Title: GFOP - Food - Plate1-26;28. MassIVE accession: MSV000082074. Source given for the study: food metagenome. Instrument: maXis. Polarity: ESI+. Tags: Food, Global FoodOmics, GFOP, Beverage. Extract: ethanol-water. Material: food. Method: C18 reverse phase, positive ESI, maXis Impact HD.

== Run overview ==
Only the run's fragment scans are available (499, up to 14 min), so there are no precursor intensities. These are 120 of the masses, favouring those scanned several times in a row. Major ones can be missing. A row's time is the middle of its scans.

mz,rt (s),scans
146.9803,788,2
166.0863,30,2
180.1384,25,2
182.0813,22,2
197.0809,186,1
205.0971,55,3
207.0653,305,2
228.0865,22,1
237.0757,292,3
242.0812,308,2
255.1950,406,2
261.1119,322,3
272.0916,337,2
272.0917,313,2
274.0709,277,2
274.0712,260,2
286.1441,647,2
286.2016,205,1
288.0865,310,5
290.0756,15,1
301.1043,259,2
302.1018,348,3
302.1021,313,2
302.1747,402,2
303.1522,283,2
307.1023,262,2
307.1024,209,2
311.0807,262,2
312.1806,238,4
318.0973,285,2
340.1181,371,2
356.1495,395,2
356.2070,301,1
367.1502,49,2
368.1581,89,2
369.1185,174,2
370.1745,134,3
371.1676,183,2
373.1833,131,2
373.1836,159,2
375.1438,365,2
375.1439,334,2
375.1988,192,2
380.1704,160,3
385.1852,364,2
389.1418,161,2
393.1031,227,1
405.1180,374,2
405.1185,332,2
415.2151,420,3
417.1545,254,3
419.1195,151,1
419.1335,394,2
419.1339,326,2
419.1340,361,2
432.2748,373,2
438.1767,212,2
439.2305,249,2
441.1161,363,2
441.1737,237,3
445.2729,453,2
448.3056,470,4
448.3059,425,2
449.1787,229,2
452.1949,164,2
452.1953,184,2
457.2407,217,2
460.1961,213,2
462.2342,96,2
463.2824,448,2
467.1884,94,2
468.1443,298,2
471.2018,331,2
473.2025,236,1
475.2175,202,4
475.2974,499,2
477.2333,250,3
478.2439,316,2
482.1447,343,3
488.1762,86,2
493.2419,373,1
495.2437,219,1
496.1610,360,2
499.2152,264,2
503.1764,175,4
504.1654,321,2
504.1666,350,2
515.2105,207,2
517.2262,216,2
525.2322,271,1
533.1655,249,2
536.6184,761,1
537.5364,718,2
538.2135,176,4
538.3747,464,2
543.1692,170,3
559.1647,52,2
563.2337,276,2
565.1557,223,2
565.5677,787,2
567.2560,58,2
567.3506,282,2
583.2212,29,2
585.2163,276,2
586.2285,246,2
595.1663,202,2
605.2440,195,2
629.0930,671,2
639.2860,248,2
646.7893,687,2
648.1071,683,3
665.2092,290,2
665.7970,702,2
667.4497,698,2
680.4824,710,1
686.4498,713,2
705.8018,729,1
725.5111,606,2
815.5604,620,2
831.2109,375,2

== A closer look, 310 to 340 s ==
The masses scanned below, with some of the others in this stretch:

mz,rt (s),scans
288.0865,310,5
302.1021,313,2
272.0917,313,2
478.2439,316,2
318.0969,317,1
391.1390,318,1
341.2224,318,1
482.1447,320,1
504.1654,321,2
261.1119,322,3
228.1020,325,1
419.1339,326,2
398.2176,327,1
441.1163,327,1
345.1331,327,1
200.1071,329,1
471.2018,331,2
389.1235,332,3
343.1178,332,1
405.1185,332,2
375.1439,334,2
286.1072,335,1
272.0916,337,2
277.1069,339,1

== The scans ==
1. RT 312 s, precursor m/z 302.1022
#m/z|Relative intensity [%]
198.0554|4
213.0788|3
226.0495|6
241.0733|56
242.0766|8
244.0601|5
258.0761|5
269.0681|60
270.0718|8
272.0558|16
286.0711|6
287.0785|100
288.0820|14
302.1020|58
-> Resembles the [M+H]+ spectrum of 2-hydroxy-1,3-dimethoxy-10-methylacridin-9-one (COc1cc2c(c(OC)c1O)c(=O)c1ccccc1n2C, m/z 286.1074); the precursor differs by +O. 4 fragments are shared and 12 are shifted. Formula C16H15NO5, [M+H]+. Probably an extra oxygen (hydroxylated or oxidized form); the site is not known. The scaffold is a hypothesis.
Assigned peaks:
302.1020 = C16H16NO5+ (precursor)
287.0785 = C15H13NO5+•
286.0711 = C15H12NO5+ (loss of CH4)
272.0558 = C14H10NO5+ (loss of C2H6)
269.0681 = C15H11NO4+•
258.0761 = C14H12NO4+ (loss of C2H4O)
244.0601 = C13H10NO4+ (loss of C3H6O)
241.0733 = C14H11NO3+•
226.0495 = C13H8NO3+ (loss of C3H8O2)
198.0554 = C12H8NO2+

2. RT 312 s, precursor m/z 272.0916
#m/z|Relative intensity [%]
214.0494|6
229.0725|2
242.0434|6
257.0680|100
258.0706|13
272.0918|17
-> Likely formula C15H13NO4 ([M+H]+, ion C15H14NO4+).
Assigned peaks:
272.0918 = C15H14NO4+ (precursor)
257.0680 = C14H11NO4+•
214.0494 = C12H8NO3+ (loss of C3H6O)

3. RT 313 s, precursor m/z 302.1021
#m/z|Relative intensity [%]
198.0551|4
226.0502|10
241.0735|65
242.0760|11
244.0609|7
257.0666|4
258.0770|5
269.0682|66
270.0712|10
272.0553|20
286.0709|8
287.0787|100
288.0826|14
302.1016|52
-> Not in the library, but it fragments like 2-hydroxy-1,3-dimethoxy-10-methylacridin-9-one (COc1cc2c(c(OC)c1O)c(=O)c1ccccc1n2C) offset by +15.9949 = +O. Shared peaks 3, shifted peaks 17. Likely C16H15NO5, observed as [M+H]+. Most simply an extra oxygen (hydroxylated or oxidized form), position undetermined. The formula is firmer than the structure.
Assigned peaks:
302.1016 = C16H16NO5+ (precursor)
287.0787 = C15H13NO5+•
286.0709 = C15H12NO5+ (loss of CH4)
272.0553 = C14H10NO5+ (loss of C2H6)
269.0682 = C15H11NO4+•
258.0770 = C14H12NO4+ (loss of C2H4O)
244.0609 = C13H10NO4+ (loss of C3H6O)
241.0735 = C14H11NO3+•
226.0502 = C13H8NO3+ (loss of C3H8O2)
198.0551 = C12H8NO2+

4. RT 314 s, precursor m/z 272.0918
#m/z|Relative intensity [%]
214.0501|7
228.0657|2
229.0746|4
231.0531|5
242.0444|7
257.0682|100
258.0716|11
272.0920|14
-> Likely formula C15H13NO4 ([M+H]+, ion C15H14NO4+).
Assigned peaks:
272.0920 = C15H14NO4+ (precursor)
257.0682 = C14H11NO4+•
242.0444 = C13H8NO4+ (loss of C2H6)
214.0501 = C12H8NO3+ (loss of C3H6O)

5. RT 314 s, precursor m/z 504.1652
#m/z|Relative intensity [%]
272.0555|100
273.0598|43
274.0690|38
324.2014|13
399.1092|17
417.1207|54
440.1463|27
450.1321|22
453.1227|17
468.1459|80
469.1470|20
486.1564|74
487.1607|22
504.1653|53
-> Level 4: C28H26NO8+.
Assigned peaks:
504.1653 = C28H26NO8+ (precursor)
486.1564 = C28H24NO7+ (loss of H2O)
468.1459 = C28H22NO6+ (loss of 2 H2O)
453.1227 = C27H19NO6+•
450.1321 = C28H20NO5+ (loss of 3 H2O)
440.1463 = C24H24O8+•
417.1207 = C24H19NO6+•
399.1092 = C21H19O8+
274.0690 = C11H14O8+•
272.0555 = C14H10NO5+

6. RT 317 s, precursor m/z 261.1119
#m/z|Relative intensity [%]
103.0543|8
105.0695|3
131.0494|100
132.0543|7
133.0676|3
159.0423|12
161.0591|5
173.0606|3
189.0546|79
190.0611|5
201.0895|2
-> Likely formula C15H16O4 ([M+H]+, ion C15H17O4+). Likely class: Coumarins and derivatives.
Assigned peaks:
189.0546 = C11H9O3+ (loss of C4H8O)
161.0591 = C10H9O2+
131.0494 = C9H7O+
103.0543 = C8H7+
Chance of each structure:
Meranzin, COc1ccc2ccc(=O)oc2c1CC(O)C(C)(C)O as [M+H-H2O]+ (0.13)
Isomeranzin, COc1ccc2ccc(=O)oc2c1CC(=O)C(C)C as [M+H]+ (0.09)
Meranzin, COc1ccc2ccc(=O)oc2c1CC1OC1(C)C as [M+H]+ (0.08)
something else (0.70)

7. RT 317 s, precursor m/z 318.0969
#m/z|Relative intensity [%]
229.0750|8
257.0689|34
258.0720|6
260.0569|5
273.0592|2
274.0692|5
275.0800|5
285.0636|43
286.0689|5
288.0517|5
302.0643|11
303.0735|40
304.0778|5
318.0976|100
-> Likely formula C16H15NO6 ([M+H]+, ion C16H16NO6+). Likely class: Quinolines and derivatives.
Assigned peaks:
318.0976 = C16H16NO6+ (precursor)
303.0735 = C15H13NO6+•
285.0636 = C15H11NO5+•
275.0800 = C14H13NO5+•
257.0689 = C14H11NO4+•

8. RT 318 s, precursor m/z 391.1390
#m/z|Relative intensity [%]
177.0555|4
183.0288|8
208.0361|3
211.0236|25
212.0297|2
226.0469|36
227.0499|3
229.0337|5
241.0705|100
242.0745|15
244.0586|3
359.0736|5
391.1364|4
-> Likely formula C20H22O8 ([M+H]+, ion C20H23O8+).
Assigned peaks:
391.1364 = C20H23O8+ (precursor)
241.0705 = C11H13O6+
229.0337 = C9H9O7+
226.0469 = C10H10O6+•
211.0236 = C9H7O6+
183.0288 = C8H7O5+
Chance of each structure for C20H22O8 [M+H]+:
COc1ccc(C=CC(=O)c2c(O)c(OC)c(OC)c(OC)c2OC)cc1O (0.13)
COc1cc(C2CC(=O)c3c(OC)c(OC)c(OC)c(OC)c3O2)ccc1O (in silico) (0.04)
COc1ccc(C2CC(=O)c3c(OC)c(OC)c(OC)c(OC)c3O2)cc1O (in silico) (0.03)
something else (0.80)

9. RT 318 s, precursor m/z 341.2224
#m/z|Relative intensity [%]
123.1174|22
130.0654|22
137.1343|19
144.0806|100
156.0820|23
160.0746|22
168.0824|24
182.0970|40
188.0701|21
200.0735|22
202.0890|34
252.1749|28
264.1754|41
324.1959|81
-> Best ion formula, uncertain: C21H29N2O2+.
Assigned peaks:
324.1959 = C21H26NO2+ (loss of NH3)
264.1754 = C19H22N+ (loss of C2H7NO2)
252.1749 = C18H22N+ (loss of C3H7NO2)
188.0701 = C11H10NO2+
182.0970 = C13H12N+
144.0806 = C10H10N+
130.0654 = C9H8N+
123.1174 = C9H15+
Chance of each structure for C21H28N2O2 [M+H]+:
3-geranyl-2,3-dihydro-2,N(alpha)-cyclo-tryptophan, CC(C)=CCCC(C)=CCC12CC(C(=O)O)NC1Nc1ccccc12 (0.34)
CC(C)=CCCC(C)=CCc1cccc2[nH]cc(CC(N)C(=O)O)c12 (0.08)
CC(C)=CCCC(C)=CCc1cccc2c(CC(N)C(=O)O)c[nH]c12 (0.04)
CC(C)=CCCC(C)=CCc1[nH]c2ccccc2c1CC(N)C(=O)O (0.03)
something else (0.51)

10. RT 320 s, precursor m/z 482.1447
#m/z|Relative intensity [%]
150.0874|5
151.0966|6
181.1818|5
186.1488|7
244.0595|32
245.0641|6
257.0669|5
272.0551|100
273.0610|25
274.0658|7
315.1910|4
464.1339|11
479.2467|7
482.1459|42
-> Likely formula C25H23NO9 ([M+H]+, ion C25H24NO9+).
Assigned peaks:
482.1459 = C25H24NO9+ (precursor)
464.1339 = C25H22NO8+ (loss of H2O)
272.0551 = C14H10NO5+

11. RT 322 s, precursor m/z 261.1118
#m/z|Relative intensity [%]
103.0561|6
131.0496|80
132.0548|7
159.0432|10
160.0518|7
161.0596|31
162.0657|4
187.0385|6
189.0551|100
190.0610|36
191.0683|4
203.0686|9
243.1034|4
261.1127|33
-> Likely formula C15H16O4 ([M+H]+, ion C15H17O4+). Likely class: Coumarins and derivatives. This scan alone may not settle the call.
Assigned peaks:
261.1127 = C15H17O4+ (precursor)
189.0551 = C11H9O3+ (loss of C4H8O)
187.0385 = C11H7O3+ (loss of C4H10O)
161.0596 = C10H9O2+
131.0496 = C9H7O+

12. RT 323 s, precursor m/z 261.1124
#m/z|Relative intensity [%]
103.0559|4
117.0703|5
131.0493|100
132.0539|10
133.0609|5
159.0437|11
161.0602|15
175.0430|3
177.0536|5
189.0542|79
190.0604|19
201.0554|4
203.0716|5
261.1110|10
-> Likely formula C15H16O4 ([M+H]+, ion C15H17O4+). Likely class: Coumarins and derivatives.
Assigned peaks:
261.1110 = C15H17O4+ (precursor)
189.0542 = C11H9O3+ (loss of C4H8O)
161.0602 = C10H9O2+
159.0437 = C10H7O2+
131.0493 = C9H7O+
117.0703 = C9H9+
Chance of each structure:
Meranzin, COc1ccc2ccc(=O)oc2c1CC(O)C(C)(C)O as [M+H-H2O]+ (0.13)
Isomeranzin, COc1ccc2ccc(=O)oc2c1CC(=O)C(C)C as [M+H]+ (0.09)
Meranzin, COc1ccc2ccc(=O)oc2c1CC1OC1(C)C as [M+H]+ (0.08)
something else (0.70)

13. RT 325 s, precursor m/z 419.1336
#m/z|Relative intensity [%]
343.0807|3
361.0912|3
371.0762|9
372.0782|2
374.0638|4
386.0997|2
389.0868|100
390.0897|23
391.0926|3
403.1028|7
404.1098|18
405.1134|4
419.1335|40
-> [M+H]+ of C21H22O9; a weak lead is 7-Hydroxy-3,3',4',5,6,8-hexamethoxyflavone, COc1ccc(-c2oc3c(OC)c(O)c(OC)c(OC)c3c(=O)c2OC)cc1OC or something close to it. Likely class: Flavonoids.
Assigned peaks:
419.1335 = C21H23O9+ (precursor)
404.1098 = C20H20O9+•
403.1028 = C20H19O9+ (loss of CH4)
389.0868 = C19H17O9+ (loss of C2H6)
371.0762 = C19H15O8+

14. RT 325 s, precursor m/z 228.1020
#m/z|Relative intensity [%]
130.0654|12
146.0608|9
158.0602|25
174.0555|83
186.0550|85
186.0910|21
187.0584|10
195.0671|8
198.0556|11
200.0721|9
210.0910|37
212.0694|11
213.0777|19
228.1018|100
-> [M+H]+ of C14H13NO2, probably 2,2-dimethyl-4aH-pyrano[3,2-c]quinolin-5-one, CC1(C)C=CC2C(=O)N=c3ccccc3=C2O1. Likely class: Quinolines and derivatives.
Assigned peaks:
228.1018 = C14H14NO2+ (precursor)
213.0777 = C13H11NO2+•
210.0910 = C14H12NO+ (loss of H2O)
198.0556 = C12H8NO2+ (loss of C2H6)
186.0910 = C12H12NO+ (loss of C2H2O)
186.0550 = C11H8NO2+ (loss of C3H6)
174.0555 = C10H8NO2+ (loss of C4H6)
158.0602 = C10H8NO+ (loss of C4H6O)
146.0608 = C9H8NO+ (loss of C5H6O)
130.0654 = C9H8N+ (loss of C5H6O2)
Chance of each structure for C14H13NO2 [M+H]+:
2,2-dimethyl-4aH-pyrano[3,2-c]quinolin-5-one, CC1(C)C=CC2C(=O)N=c3ccccc3=C2O1 (0.72)
something else (0.28)

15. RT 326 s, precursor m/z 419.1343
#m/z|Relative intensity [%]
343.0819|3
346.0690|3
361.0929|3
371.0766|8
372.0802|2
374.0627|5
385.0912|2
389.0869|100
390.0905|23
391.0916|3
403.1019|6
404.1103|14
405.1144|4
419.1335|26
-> [M+H]+ of C21H22O9; a weak lead is 7-Hydroxy-3,3',4',5,6,8-hexamethoxyflavone, COc1ccc(-c2oc3c(OC)c(O)c(OC)c(OC)c3c(=O)c2OC)cc1OC or something close to it. Likely class: Flavonoids.
Assigned peaks:
419.1335 = C21H23O9+ (precursor)
404.1103 = C20H20O9+•
403.1019 = C20H19O9+ (loss of CH4)
389.0869 = C19H17O9+ (loss of C2H6)
371.0766 = C19H15O8+

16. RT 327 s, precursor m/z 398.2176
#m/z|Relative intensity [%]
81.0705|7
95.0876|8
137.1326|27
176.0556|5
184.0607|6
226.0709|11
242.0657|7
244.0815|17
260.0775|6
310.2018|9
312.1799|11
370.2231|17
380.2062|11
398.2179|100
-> Composition C20H32NO7+; not identified further.
Assigned peaks:
398.2179 = C20H32NO7+ (precursor)
380.2062 = C20H30NO6+ (loss of H2O)
370.2231 = C19H32NO6+ (loss of CO)
312.1799 = C16H26NO5+ (loss of C4H6O2)
310.2018 = C17H28NO4+ (loss of C3H4O3)
260.0775 = C10H14NO7+
244.0815 = C10H14NO6+
242.0657 = C10H12NO6+
226.0709 = C10H12NO5+
184.0607 = C8H10NO4+
176.0556 = C6H10NO5+
137.1326 = C10H17+
81.0705 = C6H9+

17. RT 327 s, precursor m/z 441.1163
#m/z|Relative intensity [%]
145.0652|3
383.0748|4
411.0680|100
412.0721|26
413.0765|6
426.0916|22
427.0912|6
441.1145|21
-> Elutes with scan 13, and together they fit one molecule, C21H22O9, as [M+H]+ there and [M+Na]+ here. The ion is then C21H22NaO9+.
Assigned peaks:
441.1145 = C21H22NaO9+ (precursor)
426.0916 = C20H19NaO9+•
411.0680 = C19H16NaO9+ (loss of C2H6)
383.0748 = C18H16NaO8+ (loss of C3H6O)
Chance of each structure for C21H22O9 [M+Na]+:
Natsudaidain, COc1ccc(-c2oc3c(OC)c(OC)c(OC)c(OC)c3c(=O)c2O)cc1OC (0.16)
Gardenin A, COc1cc(-c2cc(=O)c3c(O)c(OC)c(OC)c(OC)c3o2)cc(OC)c1OC (0.04)
COc1ccc(-c2oc3c(OC)c(OC)c(OC)c(O)c3c(=O)c2OC)cc1OC (0.04)
something else (0.76)

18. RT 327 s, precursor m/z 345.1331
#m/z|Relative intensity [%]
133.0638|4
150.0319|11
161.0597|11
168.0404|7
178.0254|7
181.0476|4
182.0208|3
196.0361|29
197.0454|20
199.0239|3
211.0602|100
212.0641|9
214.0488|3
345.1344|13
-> Likely formula C19H20O6 ([M+H]+, ion C19H21O6+). Likely class: Linear 1,3-diarylpropanoids.
Assigned peaks:
345.1344 = C19H21O6+ (precursor)
211.0602 = C10H11O5+
197.0454 = C9H9O5+
196.0361 = C9H8O5+•
161.0597 = C10H9O2+
150.0319 = C8H6O3+•

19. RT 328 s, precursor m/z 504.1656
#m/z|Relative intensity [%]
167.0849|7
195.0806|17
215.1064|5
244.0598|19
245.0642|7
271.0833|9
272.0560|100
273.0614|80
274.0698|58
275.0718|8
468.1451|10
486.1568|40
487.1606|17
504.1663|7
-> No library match. No confident formula.

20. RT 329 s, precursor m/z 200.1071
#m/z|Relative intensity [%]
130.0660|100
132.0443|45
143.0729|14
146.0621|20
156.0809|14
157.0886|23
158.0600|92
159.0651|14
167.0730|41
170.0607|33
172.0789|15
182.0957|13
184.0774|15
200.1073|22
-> Likely formula C13H13NO ([M+H]+, ion C13H14NO+).
Assigned peaks:
200.1073 = C13H14NO+ (precursor)
182.0957 = C13H12N+ (loss of H2O)
170.0607 = C11H8NO+ (loss of C2H6)
167.0730 = C12H9N+•
158.0600 = C10H8NO+ (loss of C3H6)
157.0886 = C11H11N+•
156.0809 = C11H10N+ (loss of C2H4O)
143.0729 = C10H9N+•
132.0443 = C8H6NO+ (loss of C5H8)
130.0660 = C9H8N+ (loss of C4H6O)
Chance of each structure for C13H13NO [M+H]+:
3-(3'-Methyl-2'-butenylidene)-2-indolinone, CC(C)=CC=C1C(=O)Nc2ccccc21 (0.18)
2-(3-methylbut-2-enylidene)-1H-indol-3-one, CC(C)=CC=C1Nc2ccccc2C1=O (0.14)
7,7-dimethyl-1H-pyrano[2,3-g]indole, CC1(C)C=Cc2c(ccc3cc[nH]c23)O1 (0.06)
something else (0.62)

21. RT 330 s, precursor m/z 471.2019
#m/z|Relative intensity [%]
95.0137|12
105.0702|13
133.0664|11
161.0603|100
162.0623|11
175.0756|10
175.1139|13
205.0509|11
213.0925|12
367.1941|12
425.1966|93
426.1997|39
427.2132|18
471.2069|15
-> Limonin, CC1(C)OC2CC(=O)OCC23C1CC(=O)C1(C)C3CCC2(C)C(c3ccoc3)OC(=O)C3OC321 or a close isomer (C26H30O8, [M+H]+).
Assigned peaks:
471.2069 = C26H31O8+ (precursor)
427.2132 = C25H31O6+ (loss of CO2)
425.1966 = C25H29O6+ (loss of CH2O2)
175.0756 = C11H11O2+
161.0603 = C10H9O2+
105.0702 = C8H9+
95.0137 = C5H3O2+
Chance of each structure for C26H30O8 [M+H]+:
Limonin, CC1(C)OC2CC(=O)OCC23C1CC(=O)C1(C)C3CCC2(C)C(c3ccoc3)OC(=O)C3OC321 (0.42)
something else (0.58)

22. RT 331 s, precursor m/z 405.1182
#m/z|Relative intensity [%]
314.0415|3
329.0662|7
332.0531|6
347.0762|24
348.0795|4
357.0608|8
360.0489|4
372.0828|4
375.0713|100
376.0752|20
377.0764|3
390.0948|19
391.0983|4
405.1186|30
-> Likely formula C20H20O9 ([M+H]+, ion C20H21O9+). Likely class: Flavonoids.
Assigned peaks:
405.1186 = C20H21O9+ (precursor)
390.0948 = C19H18O9+•
375.0713 = C18H15O9+ (loss of C2H6)
357.0608 = C18H13O8+
347.0762 = C17H15O8+ (loss of C3H6O)
329.0662 = C17H13O7+ (loss of C3H8O2)

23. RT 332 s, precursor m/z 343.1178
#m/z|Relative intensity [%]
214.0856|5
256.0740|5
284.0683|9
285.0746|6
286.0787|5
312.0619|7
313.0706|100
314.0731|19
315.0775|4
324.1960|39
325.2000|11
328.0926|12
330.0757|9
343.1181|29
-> [M+H]+ of C19H18O6; a weak lead is 6-Demethoxytangeretin, COc1ccc(-c2cc(=O)c3c(OC)cc(OC)c(OC)c3o2)cc1 or something close to it.
Assigned peaks:
343.1181 = C19H19O6+ (precursor)
313.0706 = C17H13O6+ (loss of C2H6)
Chance of each structure for C19H18O6 [M+H]+:
6-Demethoxytangeretin, COc1ccc(-c2cc(=O)c3c(OC)cc(OC)c(OC)c3o2)cc1 (0.10)
COc1ccc(-c2coc3c(OC)c(OC)cc(OC)c3c2=O)cc1 (0.03)
something else (0.87)

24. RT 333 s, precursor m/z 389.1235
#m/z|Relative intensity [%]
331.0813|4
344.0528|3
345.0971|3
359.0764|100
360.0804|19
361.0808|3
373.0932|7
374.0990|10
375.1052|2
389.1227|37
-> [M+H]+ of C20H20O8; a weak lead is COc1ccc(-c2oc3c(OC)c(OC)cc(OC)c3c(=O)c2O)cc1OC or something close to it. Likely class: Flavonoids.
Assigned peaks:
389.1227 = C20H21O8+ (precursor)
373.0932 = C19H17O8+ (loss of CH4)
359.0764 = C18H15O8+ (loss of C2H6)
Chance of each structure for C20H20O8 [M+H]+:
COc1ccc(-c2oc3c(OC)c(OC)cc(OC)c3c(=O)c2O)cc1OC (0.24)
5-Hydroxy-3,7,8,3',4'-pentamethoxyflavone, COc1ccc(-c2oc3c(OC)c(OC)cc(O)c3c(=O)c2OC)cc1OC (0.15)
something else (0.61)

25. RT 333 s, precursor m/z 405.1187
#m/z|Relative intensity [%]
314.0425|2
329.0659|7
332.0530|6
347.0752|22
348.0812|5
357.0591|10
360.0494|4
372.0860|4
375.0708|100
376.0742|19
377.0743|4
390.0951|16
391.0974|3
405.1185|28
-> Likely formula C20H20O9 ([M+H]+, ion C20H21O9+). Likely class: Flavonoids.
Assigned peaks:
405.1185 = C20H21O9+ (precursor)
390.0951 = C19H18O9+•
375.0708 = C18H15O9+ (loss of C2H6)
347.0752 = C17H15O8+ (loss of C3H6O)
329.0659 = C17H13O7+ (loss of C3H8O2)

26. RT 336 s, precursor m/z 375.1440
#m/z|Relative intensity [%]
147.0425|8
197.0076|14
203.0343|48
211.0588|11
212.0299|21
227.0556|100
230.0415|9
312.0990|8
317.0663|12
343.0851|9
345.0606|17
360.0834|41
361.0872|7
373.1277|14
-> Best ion formula, uncertain: C20H23O7+. Likely class: Coumarins and derivatives.
Assigned peaks:
317.0663 = C16H13O7+ (loss of C4H10)
227.0556 = C10H11O6+
203.0343 = C11H7O4+
197.0076 = C8H5O6+

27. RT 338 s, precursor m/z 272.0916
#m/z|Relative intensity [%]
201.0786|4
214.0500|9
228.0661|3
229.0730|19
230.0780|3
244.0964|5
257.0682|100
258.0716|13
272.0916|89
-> Likely formula C15H13NO4 ([M+H]+, ion C15H14NO4+).
Assigned peaks:
272.0916 = C15H14NO4+ (precursor)
257.0682 = C14H11NO4+•
244.0964 = C14H14NO3+ (loss of CO)
229.0730 = C13H11NO3+•
214.0500 = C12H8NO3+ (loss of C3H6O)
Chance of each structure for C15H13NO4 [M+H]+:
6,8-dimethoxy-3-methyl-9H-carbazole-1,4-dione, COc1cc(OC)c2[nH]c3c(c2c1)C(=O)C(C)=CC3=O (0.10)
5,7-dimethoxy-3-methyl-9H-carbazole-1,4-dione, COc1cc(OC)c2c3c([nH]c2c1)C(=O)C=C(C)C3=O (0.07)
3,6-dimethoxy-2-methyl-9H-carbazole-1,4-dione, COC1=C(C)C(=O)c2[nH]c3ccc(OC)cc3c2C1=O (0.04)
8-hydroxy-3,7-dimethoxy-4-methylindeno[1,2-b]pyridin-5-one, COc1cc2c(cc1O)-c1ncc(OC)c(C)c1C2=O (0.03)
something else (0.76)

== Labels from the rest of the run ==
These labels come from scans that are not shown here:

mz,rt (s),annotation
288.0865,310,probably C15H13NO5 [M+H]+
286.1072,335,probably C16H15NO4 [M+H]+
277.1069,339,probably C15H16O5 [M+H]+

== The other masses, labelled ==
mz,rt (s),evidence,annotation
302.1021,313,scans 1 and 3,probably C16H15NO5 [M+H]+
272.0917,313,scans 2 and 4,probably C15H13NO4 [M+H]+
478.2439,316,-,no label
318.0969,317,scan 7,probably C16H15NO6 [M+H]+
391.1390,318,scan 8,probably C20H22O8 [M+H]+
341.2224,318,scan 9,tentatively C21H29N2O2+
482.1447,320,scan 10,probably C25H23NO9 [M+H]+
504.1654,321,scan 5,C28H26NO8+
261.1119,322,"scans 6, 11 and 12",probably C15H16O4 [M+H]+
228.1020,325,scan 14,"likely 2,2-dimethyl-4aH-pyrano[3,2-c]quinolin-5-one, C14H13NO2 [M+H]+"
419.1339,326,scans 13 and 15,"tentatively 7-Hydroxy-3,3',4',5,6,8-hexamethoxyflavone or an isomer, C21H22O9 [M+H]+"
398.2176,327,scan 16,C20H32NO7+
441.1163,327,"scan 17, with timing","probably [M+Na]+ of the molecule that gives 419.1339 (tentatively 7-Hydroxy-3,3',4',5,6,8-hexamethoxyflavone or an isomer)"
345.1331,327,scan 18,probably C19H20O6 [M+H]+
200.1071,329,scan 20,probably C13H13NO [M+H]+
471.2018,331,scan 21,"Limonin or an isomer, C26H30O8 [M+H]+"
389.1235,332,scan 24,"tentatively COc1ccc(-c2oc3c(OC)c(OC)cc(OC)c3c(=O)c2O)cc1OC or an isomer, C20H20O8 [M+H]+"
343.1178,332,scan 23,"tentatively 6-Demethoxytangeretin or an isomer, C19H18O6 [M+H]+"
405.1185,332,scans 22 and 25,probably C20H20O9 [M+H]+
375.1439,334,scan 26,tentatively C20H23O7+
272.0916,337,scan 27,probably C15H13NO4 [M+H]+

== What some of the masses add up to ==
- At 326 s, 2 masses probably come from one molecule, tentatively 7-Hydroxy-3,3',4',5,6,8-hexamethoxyflavone or an isomer (C21H22O9): 419.1339 [M+H]+ and 441.1163 [M+Na]+.